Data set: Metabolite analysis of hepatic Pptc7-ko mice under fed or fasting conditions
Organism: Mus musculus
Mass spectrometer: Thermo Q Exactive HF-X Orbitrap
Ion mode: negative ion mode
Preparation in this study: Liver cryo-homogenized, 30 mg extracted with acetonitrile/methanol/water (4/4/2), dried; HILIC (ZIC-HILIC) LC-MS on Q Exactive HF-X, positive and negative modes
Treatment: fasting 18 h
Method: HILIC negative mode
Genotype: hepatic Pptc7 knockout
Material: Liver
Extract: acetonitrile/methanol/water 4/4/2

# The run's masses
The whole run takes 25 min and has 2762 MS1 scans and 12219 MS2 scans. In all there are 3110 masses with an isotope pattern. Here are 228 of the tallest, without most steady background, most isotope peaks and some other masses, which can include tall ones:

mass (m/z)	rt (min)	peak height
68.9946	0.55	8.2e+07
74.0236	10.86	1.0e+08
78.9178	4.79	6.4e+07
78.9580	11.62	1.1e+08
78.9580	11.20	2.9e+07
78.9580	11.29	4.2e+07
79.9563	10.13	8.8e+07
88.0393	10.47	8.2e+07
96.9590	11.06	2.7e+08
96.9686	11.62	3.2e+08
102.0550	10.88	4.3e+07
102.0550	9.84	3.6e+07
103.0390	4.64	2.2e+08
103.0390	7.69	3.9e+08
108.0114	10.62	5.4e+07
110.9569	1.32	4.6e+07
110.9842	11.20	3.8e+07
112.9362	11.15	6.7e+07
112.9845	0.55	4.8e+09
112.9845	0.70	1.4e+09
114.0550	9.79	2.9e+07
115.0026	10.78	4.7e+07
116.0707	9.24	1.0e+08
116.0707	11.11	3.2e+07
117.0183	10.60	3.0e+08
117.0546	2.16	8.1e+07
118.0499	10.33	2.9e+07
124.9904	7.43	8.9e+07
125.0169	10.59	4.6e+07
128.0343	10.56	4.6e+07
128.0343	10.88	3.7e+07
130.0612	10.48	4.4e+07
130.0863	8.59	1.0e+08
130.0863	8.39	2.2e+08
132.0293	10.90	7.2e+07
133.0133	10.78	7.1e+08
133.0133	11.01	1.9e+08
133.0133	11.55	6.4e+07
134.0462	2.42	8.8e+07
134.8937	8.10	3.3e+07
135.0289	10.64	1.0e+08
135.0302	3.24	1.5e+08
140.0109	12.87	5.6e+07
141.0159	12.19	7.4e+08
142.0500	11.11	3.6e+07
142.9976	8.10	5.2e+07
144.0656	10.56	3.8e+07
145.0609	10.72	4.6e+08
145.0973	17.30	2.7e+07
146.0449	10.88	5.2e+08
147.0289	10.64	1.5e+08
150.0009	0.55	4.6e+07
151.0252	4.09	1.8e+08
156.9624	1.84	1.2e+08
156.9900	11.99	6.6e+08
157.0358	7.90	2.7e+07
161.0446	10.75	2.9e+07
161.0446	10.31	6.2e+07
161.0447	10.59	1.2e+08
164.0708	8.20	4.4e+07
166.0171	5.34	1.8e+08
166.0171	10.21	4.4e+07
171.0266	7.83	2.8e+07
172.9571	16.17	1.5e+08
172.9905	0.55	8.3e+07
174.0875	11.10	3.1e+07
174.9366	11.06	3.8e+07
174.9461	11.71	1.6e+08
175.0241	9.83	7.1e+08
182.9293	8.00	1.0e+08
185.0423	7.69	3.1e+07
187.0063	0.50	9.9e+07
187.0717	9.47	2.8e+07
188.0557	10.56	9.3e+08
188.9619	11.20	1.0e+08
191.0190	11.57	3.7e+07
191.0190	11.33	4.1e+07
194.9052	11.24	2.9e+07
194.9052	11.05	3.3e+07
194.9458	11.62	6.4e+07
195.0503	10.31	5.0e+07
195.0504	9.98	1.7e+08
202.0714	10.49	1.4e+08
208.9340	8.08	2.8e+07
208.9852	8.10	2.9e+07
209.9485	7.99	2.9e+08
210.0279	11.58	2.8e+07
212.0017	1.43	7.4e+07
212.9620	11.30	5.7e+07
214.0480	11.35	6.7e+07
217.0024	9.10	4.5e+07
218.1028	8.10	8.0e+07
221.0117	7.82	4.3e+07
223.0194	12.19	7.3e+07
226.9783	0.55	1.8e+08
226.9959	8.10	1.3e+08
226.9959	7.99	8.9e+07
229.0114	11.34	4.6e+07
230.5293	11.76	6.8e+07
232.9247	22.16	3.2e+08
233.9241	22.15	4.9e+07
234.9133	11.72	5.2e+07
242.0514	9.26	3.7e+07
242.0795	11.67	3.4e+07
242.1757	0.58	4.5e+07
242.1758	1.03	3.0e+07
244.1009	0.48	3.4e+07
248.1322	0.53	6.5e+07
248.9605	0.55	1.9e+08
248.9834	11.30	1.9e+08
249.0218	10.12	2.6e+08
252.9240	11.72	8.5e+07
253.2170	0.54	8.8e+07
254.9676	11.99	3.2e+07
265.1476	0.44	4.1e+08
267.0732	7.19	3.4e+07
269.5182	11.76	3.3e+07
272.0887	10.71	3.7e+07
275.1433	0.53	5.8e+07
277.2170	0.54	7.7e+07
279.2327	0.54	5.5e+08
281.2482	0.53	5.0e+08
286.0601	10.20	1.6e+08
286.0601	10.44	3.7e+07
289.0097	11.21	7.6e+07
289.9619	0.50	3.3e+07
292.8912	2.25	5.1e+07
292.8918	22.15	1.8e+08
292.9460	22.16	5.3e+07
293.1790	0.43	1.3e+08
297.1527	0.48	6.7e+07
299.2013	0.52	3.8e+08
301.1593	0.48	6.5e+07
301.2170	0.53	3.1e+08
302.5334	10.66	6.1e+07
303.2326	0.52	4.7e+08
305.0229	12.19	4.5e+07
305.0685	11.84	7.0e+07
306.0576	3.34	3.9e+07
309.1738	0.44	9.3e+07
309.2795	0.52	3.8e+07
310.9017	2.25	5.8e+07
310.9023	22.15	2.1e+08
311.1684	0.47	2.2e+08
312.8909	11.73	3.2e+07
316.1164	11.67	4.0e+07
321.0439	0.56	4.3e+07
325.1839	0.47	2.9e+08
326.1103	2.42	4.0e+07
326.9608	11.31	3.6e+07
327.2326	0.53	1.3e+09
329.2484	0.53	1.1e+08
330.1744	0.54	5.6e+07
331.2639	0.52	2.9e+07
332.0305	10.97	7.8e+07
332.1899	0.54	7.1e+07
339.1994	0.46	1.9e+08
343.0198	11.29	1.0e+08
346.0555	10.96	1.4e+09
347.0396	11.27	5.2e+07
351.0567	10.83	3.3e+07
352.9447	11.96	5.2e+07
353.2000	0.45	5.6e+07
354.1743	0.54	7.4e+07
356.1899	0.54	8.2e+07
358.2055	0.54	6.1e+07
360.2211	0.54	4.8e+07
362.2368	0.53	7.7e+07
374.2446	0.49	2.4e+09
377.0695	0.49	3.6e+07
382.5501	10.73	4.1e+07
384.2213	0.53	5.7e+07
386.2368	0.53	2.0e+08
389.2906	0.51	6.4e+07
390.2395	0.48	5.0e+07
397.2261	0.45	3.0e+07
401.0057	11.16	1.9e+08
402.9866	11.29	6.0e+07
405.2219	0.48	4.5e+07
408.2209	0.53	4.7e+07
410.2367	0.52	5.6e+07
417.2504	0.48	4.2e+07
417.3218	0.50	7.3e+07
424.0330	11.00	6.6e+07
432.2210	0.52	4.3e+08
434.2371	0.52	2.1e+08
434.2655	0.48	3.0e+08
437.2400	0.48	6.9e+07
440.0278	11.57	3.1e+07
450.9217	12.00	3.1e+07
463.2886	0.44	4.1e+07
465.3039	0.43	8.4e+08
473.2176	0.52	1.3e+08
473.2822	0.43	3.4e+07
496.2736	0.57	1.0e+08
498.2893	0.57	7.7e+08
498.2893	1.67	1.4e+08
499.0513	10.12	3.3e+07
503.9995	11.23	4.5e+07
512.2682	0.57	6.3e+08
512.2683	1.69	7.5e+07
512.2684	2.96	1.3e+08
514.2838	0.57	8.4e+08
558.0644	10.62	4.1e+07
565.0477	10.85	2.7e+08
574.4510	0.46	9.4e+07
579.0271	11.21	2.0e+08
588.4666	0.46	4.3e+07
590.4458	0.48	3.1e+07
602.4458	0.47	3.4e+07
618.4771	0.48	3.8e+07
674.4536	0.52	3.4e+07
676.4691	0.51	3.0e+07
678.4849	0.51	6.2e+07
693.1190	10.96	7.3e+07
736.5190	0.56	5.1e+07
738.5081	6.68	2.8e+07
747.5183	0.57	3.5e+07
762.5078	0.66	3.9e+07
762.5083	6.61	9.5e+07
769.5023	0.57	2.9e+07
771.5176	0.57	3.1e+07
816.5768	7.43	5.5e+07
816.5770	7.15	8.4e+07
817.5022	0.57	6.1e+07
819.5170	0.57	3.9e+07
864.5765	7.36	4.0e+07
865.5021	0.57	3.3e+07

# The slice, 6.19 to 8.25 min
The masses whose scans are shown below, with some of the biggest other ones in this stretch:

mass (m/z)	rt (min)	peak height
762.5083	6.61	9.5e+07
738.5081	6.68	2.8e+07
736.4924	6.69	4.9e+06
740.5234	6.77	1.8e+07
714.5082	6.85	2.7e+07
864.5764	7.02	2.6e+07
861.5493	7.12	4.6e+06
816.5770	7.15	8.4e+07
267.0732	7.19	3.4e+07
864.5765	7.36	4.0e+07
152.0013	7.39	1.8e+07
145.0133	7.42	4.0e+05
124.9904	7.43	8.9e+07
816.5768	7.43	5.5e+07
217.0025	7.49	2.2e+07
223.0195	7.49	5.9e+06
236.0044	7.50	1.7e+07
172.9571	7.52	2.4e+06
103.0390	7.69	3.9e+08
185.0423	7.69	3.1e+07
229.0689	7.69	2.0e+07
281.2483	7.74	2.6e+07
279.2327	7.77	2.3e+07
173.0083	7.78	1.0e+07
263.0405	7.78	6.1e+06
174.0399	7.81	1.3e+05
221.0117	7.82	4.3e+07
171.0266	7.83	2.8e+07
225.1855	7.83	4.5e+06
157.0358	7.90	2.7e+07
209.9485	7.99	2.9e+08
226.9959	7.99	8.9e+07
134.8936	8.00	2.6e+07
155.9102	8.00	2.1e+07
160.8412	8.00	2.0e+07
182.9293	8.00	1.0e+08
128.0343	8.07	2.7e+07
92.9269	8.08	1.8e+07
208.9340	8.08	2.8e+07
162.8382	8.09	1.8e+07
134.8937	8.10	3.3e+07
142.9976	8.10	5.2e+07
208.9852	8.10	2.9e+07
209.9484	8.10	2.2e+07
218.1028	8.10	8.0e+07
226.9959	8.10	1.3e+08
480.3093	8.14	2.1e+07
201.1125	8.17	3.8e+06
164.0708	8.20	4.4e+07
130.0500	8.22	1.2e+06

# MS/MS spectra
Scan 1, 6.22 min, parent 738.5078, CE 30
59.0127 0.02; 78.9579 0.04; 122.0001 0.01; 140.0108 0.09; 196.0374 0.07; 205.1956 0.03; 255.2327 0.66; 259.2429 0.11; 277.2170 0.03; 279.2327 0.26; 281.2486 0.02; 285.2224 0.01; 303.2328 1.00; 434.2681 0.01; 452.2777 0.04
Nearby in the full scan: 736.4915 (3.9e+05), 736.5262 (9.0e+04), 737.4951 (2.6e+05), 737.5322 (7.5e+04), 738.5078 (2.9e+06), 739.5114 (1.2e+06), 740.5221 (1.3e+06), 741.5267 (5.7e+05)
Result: phosphatidylethanolamine; PE 36:4; C41H74NO8P; [M-H]-.
Assigned peaks:
- m/z 452.2777 C21H43NO7P-
- m/z 196.0374 C5H11NO5P-
- m/z 140.0108 C2H7NO4P-

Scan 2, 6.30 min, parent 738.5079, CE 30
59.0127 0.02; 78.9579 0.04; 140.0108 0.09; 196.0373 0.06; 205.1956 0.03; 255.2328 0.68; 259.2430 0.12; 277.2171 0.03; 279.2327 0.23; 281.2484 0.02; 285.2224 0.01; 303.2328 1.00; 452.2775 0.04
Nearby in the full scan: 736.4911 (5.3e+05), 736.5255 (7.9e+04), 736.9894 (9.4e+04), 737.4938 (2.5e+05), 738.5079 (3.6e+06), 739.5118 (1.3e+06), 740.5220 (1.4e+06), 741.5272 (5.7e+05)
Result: [M-H]- of PE 36:4, C41H74NO8P (rule-based lipid annotation).
Assigned peaks:
- m/z 452.2775 C21H43NO7P-
- m/z 196.0373 C5H11NO5P-
- m/z 140.0108 C2H7NO4P-

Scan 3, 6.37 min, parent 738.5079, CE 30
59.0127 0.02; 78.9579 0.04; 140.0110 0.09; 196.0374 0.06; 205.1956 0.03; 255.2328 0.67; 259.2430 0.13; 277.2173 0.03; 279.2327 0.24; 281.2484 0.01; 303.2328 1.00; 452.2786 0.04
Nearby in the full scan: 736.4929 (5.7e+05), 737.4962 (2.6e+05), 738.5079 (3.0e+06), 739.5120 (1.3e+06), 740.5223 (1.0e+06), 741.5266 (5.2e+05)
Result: PE 36:4, C41H74NO8P, [M-H]-; phosphatidylethanolamine by its class-specific fragments.
Assigned peaks:
- m/z 196.0374 C5H11NO5P-
- m/z 140.0110 C2H7NO4P-
- m/z 78.9579 O3P-

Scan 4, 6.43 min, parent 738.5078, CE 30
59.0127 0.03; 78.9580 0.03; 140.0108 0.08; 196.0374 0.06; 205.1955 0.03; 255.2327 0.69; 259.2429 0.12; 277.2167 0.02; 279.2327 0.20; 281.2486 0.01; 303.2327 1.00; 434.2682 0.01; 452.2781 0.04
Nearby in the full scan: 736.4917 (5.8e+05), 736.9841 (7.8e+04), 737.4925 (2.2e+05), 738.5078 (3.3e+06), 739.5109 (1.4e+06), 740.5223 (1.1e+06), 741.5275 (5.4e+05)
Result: phosphatidylethanolamine; PE 16:0_20:4; C41H74NO8P; [M-H]-.
Assigned peaks:
- m/z 196.0374 C5H11NO5P-
- m/z 140.0108 C2H7NO4P-

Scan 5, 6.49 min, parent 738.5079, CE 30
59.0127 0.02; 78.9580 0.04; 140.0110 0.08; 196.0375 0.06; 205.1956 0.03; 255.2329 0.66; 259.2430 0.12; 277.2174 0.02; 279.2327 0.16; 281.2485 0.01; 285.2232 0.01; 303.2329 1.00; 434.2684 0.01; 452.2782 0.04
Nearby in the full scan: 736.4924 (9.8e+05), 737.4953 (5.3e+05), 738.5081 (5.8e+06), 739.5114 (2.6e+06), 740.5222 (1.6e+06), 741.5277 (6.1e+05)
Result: Lipid: PE 16:0_20:4 (C41H74NO8P, [M-H]-).
Assigned peaks:
- m/z 196.0375 C5H11NO5P-
- m/z 140.0110 C2H7NO4P-
- m/z 78.9580 O3P-

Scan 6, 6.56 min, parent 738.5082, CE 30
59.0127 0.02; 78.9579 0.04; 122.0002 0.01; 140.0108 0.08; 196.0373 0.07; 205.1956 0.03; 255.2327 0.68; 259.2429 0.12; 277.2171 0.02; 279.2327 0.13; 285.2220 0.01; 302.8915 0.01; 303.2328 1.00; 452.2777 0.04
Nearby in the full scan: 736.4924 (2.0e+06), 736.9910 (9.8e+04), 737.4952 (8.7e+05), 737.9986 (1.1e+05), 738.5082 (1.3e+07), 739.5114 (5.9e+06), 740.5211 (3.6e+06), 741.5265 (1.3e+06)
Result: phosphatidylethanolamine; PE 16:0_20:4; C41H74NO8P; [M-H]-.
Assigned peaks:
- m/z 196.0373 C5H11NO5P-
- m/z 140.0108 C2H7NO4P-
- m/z 78.9579 O3P-

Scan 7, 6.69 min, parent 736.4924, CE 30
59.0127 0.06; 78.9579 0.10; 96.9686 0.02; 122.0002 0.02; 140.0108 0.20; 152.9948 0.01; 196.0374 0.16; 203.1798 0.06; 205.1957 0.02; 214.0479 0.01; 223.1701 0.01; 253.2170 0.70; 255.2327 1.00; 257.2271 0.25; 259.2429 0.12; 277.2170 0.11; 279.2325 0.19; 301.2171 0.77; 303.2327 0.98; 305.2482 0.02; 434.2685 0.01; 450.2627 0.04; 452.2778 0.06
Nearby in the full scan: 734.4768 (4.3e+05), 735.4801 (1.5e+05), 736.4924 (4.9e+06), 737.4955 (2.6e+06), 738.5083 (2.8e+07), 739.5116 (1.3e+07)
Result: Level 3: PE 36:5 | C41H72NO8P | [M-H]-.
Assigned peaks:
- m/z 279.2325 C18H31O2-
- m/z 277.2170 C18H29O2-
- m/z 257.2271 C19H29-
- m/z 203.1798 C15H23-
- m/z 196.0374 C5H11NO5P-
- m/z 140.0108 C2H7NO4P-
- m/z 78.9579 O3P-
- m/z 59.0127 C2H3O2-

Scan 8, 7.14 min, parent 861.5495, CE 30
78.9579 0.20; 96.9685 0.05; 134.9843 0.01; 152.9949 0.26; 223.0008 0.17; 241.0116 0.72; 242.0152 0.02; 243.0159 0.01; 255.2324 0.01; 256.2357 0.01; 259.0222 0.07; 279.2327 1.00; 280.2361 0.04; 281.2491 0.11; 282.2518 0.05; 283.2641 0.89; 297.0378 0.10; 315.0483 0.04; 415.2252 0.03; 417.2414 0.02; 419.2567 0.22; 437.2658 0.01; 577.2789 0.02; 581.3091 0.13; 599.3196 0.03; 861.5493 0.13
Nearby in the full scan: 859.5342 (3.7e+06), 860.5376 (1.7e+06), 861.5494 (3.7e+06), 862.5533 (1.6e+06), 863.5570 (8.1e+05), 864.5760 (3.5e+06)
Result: phosphatidylinositol; PI 18:0_18:2; C45H83O13P; [M-H]-.
Assigned peaks:
- m/z 861.5493 C45H82O13P- precursor
- m/z 419.2567 C28H35O3-
- m/z 297.0378 C16H9O6-
- m/z 259.0222 C13H7O6-
- m/z 223.0008 C6H8O7P-
- m/z 152.9949 C3H6O5P-
- m/z 96.9685 H2O4P-
- m/z 78.9579 O3P-

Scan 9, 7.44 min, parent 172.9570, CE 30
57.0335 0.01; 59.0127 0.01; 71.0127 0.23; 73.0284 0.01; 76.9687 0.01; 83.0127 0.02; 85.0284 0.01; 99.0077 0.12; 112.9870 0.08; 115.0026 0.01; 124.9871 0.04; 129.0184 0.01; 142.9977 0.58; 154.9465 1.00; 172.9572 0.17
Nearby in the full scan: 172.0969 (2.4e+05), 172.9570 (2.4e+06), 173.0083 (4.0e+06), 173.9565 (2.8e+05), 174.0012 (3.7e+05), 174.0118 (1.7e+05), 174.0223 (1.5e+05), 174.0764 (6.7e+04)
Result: Likely inorganic or metal-containing ion. Estimated probability 0.80. The spectrum may be mixed.

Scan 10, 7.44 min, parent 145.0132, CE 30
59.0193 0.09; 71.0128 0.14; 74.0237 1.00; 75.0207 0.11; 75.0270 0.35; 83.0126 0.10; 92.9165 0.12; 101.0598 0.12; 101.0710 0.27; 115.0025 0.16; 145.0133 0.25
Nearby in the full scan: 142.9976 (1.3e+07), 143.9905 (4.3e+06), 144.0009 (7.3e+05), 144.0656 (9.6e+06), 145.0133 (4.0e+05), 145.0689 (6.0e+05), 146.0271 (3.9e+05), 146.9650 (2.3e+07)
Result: Ion formula probably C5H5O5-. The spectrum may be mixed.

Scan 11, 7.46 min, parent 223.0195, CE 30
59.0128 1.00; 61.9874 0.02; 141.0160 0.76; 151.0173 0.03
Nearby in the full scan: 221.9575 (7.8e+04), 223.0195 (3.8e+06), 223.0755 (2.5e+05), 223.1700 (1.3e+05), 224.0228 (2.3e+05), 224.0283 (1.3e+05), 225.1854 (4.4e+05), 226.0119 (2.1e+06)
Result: Reads as salt cluster ion (C6H9O6Na2-). Estimated probability 0.97.

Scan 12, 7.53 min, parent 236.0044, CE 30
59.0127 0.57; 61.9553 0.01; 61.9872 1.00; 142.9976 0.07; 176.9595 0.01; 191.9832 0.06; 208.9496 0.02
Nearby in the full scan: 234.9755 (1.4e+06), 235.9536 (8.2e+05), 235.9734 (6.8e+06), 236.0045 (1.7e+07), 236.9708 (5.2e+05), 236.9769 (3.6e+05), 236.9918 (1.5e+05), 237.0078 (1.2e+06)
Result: Formula only (level 4): ion C6H6NO9-; adduct uncertain.
Assigned peaks:
- m/z 142.9976 C5H3O5-
- m/z 59.0127 C2H3O2-

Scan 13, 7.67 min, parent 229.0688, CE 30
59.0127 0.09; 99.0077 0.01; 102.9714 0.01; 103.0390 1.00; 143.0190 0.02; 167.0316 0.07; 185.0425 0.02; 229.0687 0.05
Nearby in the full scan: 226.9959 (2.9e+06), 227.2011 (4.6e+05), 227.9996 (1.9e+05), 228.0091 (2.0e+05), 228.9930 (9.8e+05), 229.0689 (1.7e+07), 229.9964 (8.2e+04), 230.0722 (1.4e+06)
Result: Ion formula C8H14NaO6-; adduct and structure open. Another ion of the same compound would help confirm this. Estimated probability 0.96.
Assigned peaks:
- m/z 229.0687 C8H14NaO6- precursor
- m/z 167.0316 C6H8NaO4-
- m/z 103.0390 C4H7O3-
- m/z 59.0127 C2H3O2-

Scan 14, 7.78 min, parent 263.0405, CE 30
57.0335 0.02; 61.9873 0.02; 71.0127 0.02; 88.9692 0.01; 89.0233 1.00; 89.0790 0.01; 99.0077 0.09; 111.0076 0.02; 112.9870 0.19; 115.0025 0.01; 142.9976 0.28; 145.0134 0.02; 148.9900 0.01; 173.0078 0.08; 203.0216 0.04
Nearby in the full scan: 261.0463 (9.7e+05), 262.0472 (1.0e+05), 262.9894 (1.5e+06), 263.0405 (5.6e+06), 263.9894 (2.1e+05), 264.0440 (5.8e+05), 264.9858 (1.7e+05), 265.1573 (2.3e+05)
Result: Ion formula C9H11O9-; adduct and structure open. Estimated probability 0.96.
Ranked candidates for C9H12O9 [M-H]-:
- CC(O)C(=O)OC(O)(CO)C1OC(=O)C(O)=C1O: 0.07
- CC(O)C(=O)OC1(CO)OC(=O)C(CO)OC1=O: 0.07
- not listed: 0.86
Assigned peaks:
- m/z 173.0078 C6H5O6-
- m/z 142.9976 C5H3O5-
- m/z 112.9870 C4HO4-
- m/z 99.0077 C4H3O3-
- m/z 89.0233 C3H5O3-

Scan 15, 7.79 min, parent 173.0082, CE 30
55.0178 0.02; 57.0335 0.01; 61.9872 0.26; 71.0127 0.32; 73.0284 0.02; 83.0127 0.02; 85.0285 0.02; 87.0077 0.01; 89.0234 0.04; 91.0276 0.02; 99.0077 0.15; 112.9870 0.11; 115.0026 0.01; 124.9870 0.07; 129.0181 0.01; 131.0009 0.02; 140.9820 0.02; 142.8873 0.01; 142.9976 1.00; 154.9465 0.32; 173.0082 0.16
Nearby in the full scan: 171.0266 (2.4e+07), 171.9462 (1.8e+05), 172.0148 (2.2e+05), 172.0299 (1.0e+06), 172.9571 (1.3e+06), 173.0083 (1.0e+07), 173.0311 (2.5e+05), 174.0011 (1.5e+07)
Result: Ion formula C6H5O6-; adduct and structure open. Estimated probability 1.00. Class: Lactones.
Assigned peaks:
- m/z 173.0082 C6H5O6- precursor
- m/z 142.9976 C5H3O5-
- m/z 112.9870 C4HO4-
- m/z 99.0077 C4H3O3-
- m/z 89.0234 C3H5O3-
- m/z 71.0127 C3H3O2-

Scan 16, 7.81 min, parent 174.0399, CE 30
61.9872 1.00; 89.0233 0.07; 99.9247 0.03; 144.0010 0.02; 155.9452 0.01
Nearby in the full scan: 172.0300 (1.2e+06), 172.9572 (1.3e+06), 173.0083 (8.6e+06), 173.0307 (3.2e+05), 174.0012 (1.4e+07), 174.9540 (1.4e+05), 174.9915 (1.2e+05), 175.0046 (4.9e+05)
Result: Ranked ion formulas (unconfirmed): C6H8NO5-, score 0.48. The spectrum may be mixed.

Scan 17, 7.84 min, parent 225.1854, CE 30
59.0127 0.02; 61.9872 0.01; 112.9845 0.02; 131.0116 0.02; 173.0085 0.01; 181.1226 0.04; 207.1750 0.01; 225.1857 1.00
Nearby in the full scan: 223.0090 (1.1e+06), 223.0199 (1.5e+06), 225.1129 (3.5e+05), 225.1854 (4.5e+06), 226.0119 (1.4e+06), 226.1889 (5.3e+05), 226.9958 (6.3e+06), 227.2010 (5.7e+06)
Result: Ion formula C14H25O2-; adduct and structure open. Estimated probability 0.99.
Assigned peaks:
- m/z 225.1857 C14H25O2- precursor
- m/z 207.1750 C14H23O-
- m/z 181.1226 C11H17O2-
- m/z 59.0127 C2H3O2-

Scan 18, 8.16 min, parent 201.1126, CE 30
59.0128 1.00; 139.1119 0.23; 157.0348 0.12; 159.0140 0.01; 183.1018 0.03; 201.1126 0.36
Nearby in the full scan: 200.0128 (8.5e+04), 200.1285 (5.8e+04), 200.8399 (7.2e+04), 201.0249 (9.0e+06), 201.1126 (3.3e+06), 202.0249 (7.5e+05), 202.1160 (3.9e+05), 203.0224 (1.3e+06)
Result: Ion formula C10H17O4-; adduct and structure open. Estimated probability 0.93.
Ranked candidates for C10H18O4 [M-H]-:
- Sebacic acid, O=C(O)CCCCCCCCC(=O)O: 0.13
- not listed: 0.87
Assigned peaks:
- m/z 201.1126 C10H17O4- precursor
- m/z 139.1119 C9H15O-
- m/z 59.0128 C2H3O2-

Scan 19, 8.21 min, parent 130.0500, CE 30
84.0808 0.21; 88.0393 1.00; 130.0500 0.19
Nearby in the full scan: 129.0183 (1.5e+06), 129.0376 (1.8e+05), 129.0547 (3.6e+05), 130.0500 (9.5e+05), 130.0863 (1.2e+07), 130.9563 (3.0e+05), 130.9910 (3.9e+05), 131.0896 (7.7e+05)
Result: Ion formula C5H8NO3-; adduct and structure open. Estimated probability 0.99. Class: Carboxylic acids and derivatives.
Assigned peaks:
- m/z 130.0500 C5H8NO3- precursor
- m/z 88.0393 C3H6NO2-

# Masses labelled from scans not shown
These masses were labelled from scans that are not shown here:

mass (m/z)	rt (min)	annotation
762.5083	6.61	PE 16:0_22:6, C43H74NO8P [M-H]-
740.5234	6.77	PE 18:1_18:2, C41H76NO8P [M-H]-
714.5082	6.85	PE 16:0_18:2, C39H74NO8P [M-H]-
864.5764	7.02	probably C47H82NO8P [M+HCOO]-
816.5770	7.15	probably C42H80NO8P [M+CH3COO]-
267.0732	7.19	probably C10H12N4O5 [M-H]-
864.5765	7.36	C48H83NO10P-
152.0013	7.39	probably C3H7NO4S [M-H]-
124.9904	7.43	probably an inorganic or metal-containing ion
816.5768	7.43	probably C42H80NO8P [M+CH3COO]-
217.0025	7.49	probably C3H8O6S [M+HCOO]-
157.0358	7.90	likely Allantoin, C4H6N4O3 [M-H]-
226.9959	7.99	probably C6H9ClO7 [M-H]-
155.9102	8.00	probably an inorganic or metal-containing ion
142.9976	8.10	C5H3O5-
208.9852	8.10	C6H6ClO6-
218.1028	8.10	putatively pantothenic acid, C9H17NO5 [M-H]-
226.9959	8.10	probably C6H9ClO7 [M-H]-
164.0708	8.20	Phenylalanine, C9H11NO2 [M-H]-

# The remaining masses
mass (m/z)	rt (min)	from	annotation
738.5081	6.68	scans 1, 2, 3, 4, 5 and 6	PE 36:4, C41H74NO8P [M-H]-
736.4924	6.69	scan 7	PE 36:5, C41H72NO8P [M-H]-
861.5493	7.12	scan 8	PI 18:0_18:2, C45H83O13P [M-H]-
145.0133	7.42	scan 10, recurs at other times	tentatively C5H5O5- (the spectrum may be mixed) (perhaps background, or a peak's tail)
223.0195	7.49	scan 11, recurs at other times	probably a salt cluster ion (perhaps background, or a peak's tail)
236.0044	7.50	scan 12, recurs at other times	C6H6NO9- (perhaps background, or a peak's tail)
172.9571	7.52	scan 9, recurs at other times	probably an inorganic or metal-containing ion (perhaps background, or a peak's tail)
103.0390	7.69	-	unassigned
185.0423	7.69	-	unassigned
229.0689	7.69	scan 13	probably C8H14NaO6-
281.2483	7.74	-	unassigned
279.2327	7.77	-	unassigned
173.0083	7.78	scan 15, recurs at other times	C6H5O6- (perhaps background, or a peak's tail)
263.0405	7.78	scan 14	C9H11O9-
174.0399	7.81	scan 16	unassigned
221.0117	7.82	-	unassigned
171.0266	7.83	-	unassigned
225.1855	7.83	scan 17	C14H25O2-
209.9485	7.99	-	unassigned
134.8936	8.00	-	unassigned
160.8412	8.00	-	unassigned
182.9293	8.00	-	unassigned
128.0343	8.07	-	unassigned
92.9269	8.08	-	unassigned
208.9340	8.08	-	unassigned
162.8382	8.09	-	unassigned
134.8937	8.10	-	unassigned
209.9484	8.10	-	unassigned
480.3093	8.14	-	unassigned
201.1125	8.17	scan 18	C10H17O4-
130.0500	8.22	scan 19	C5H8NO3-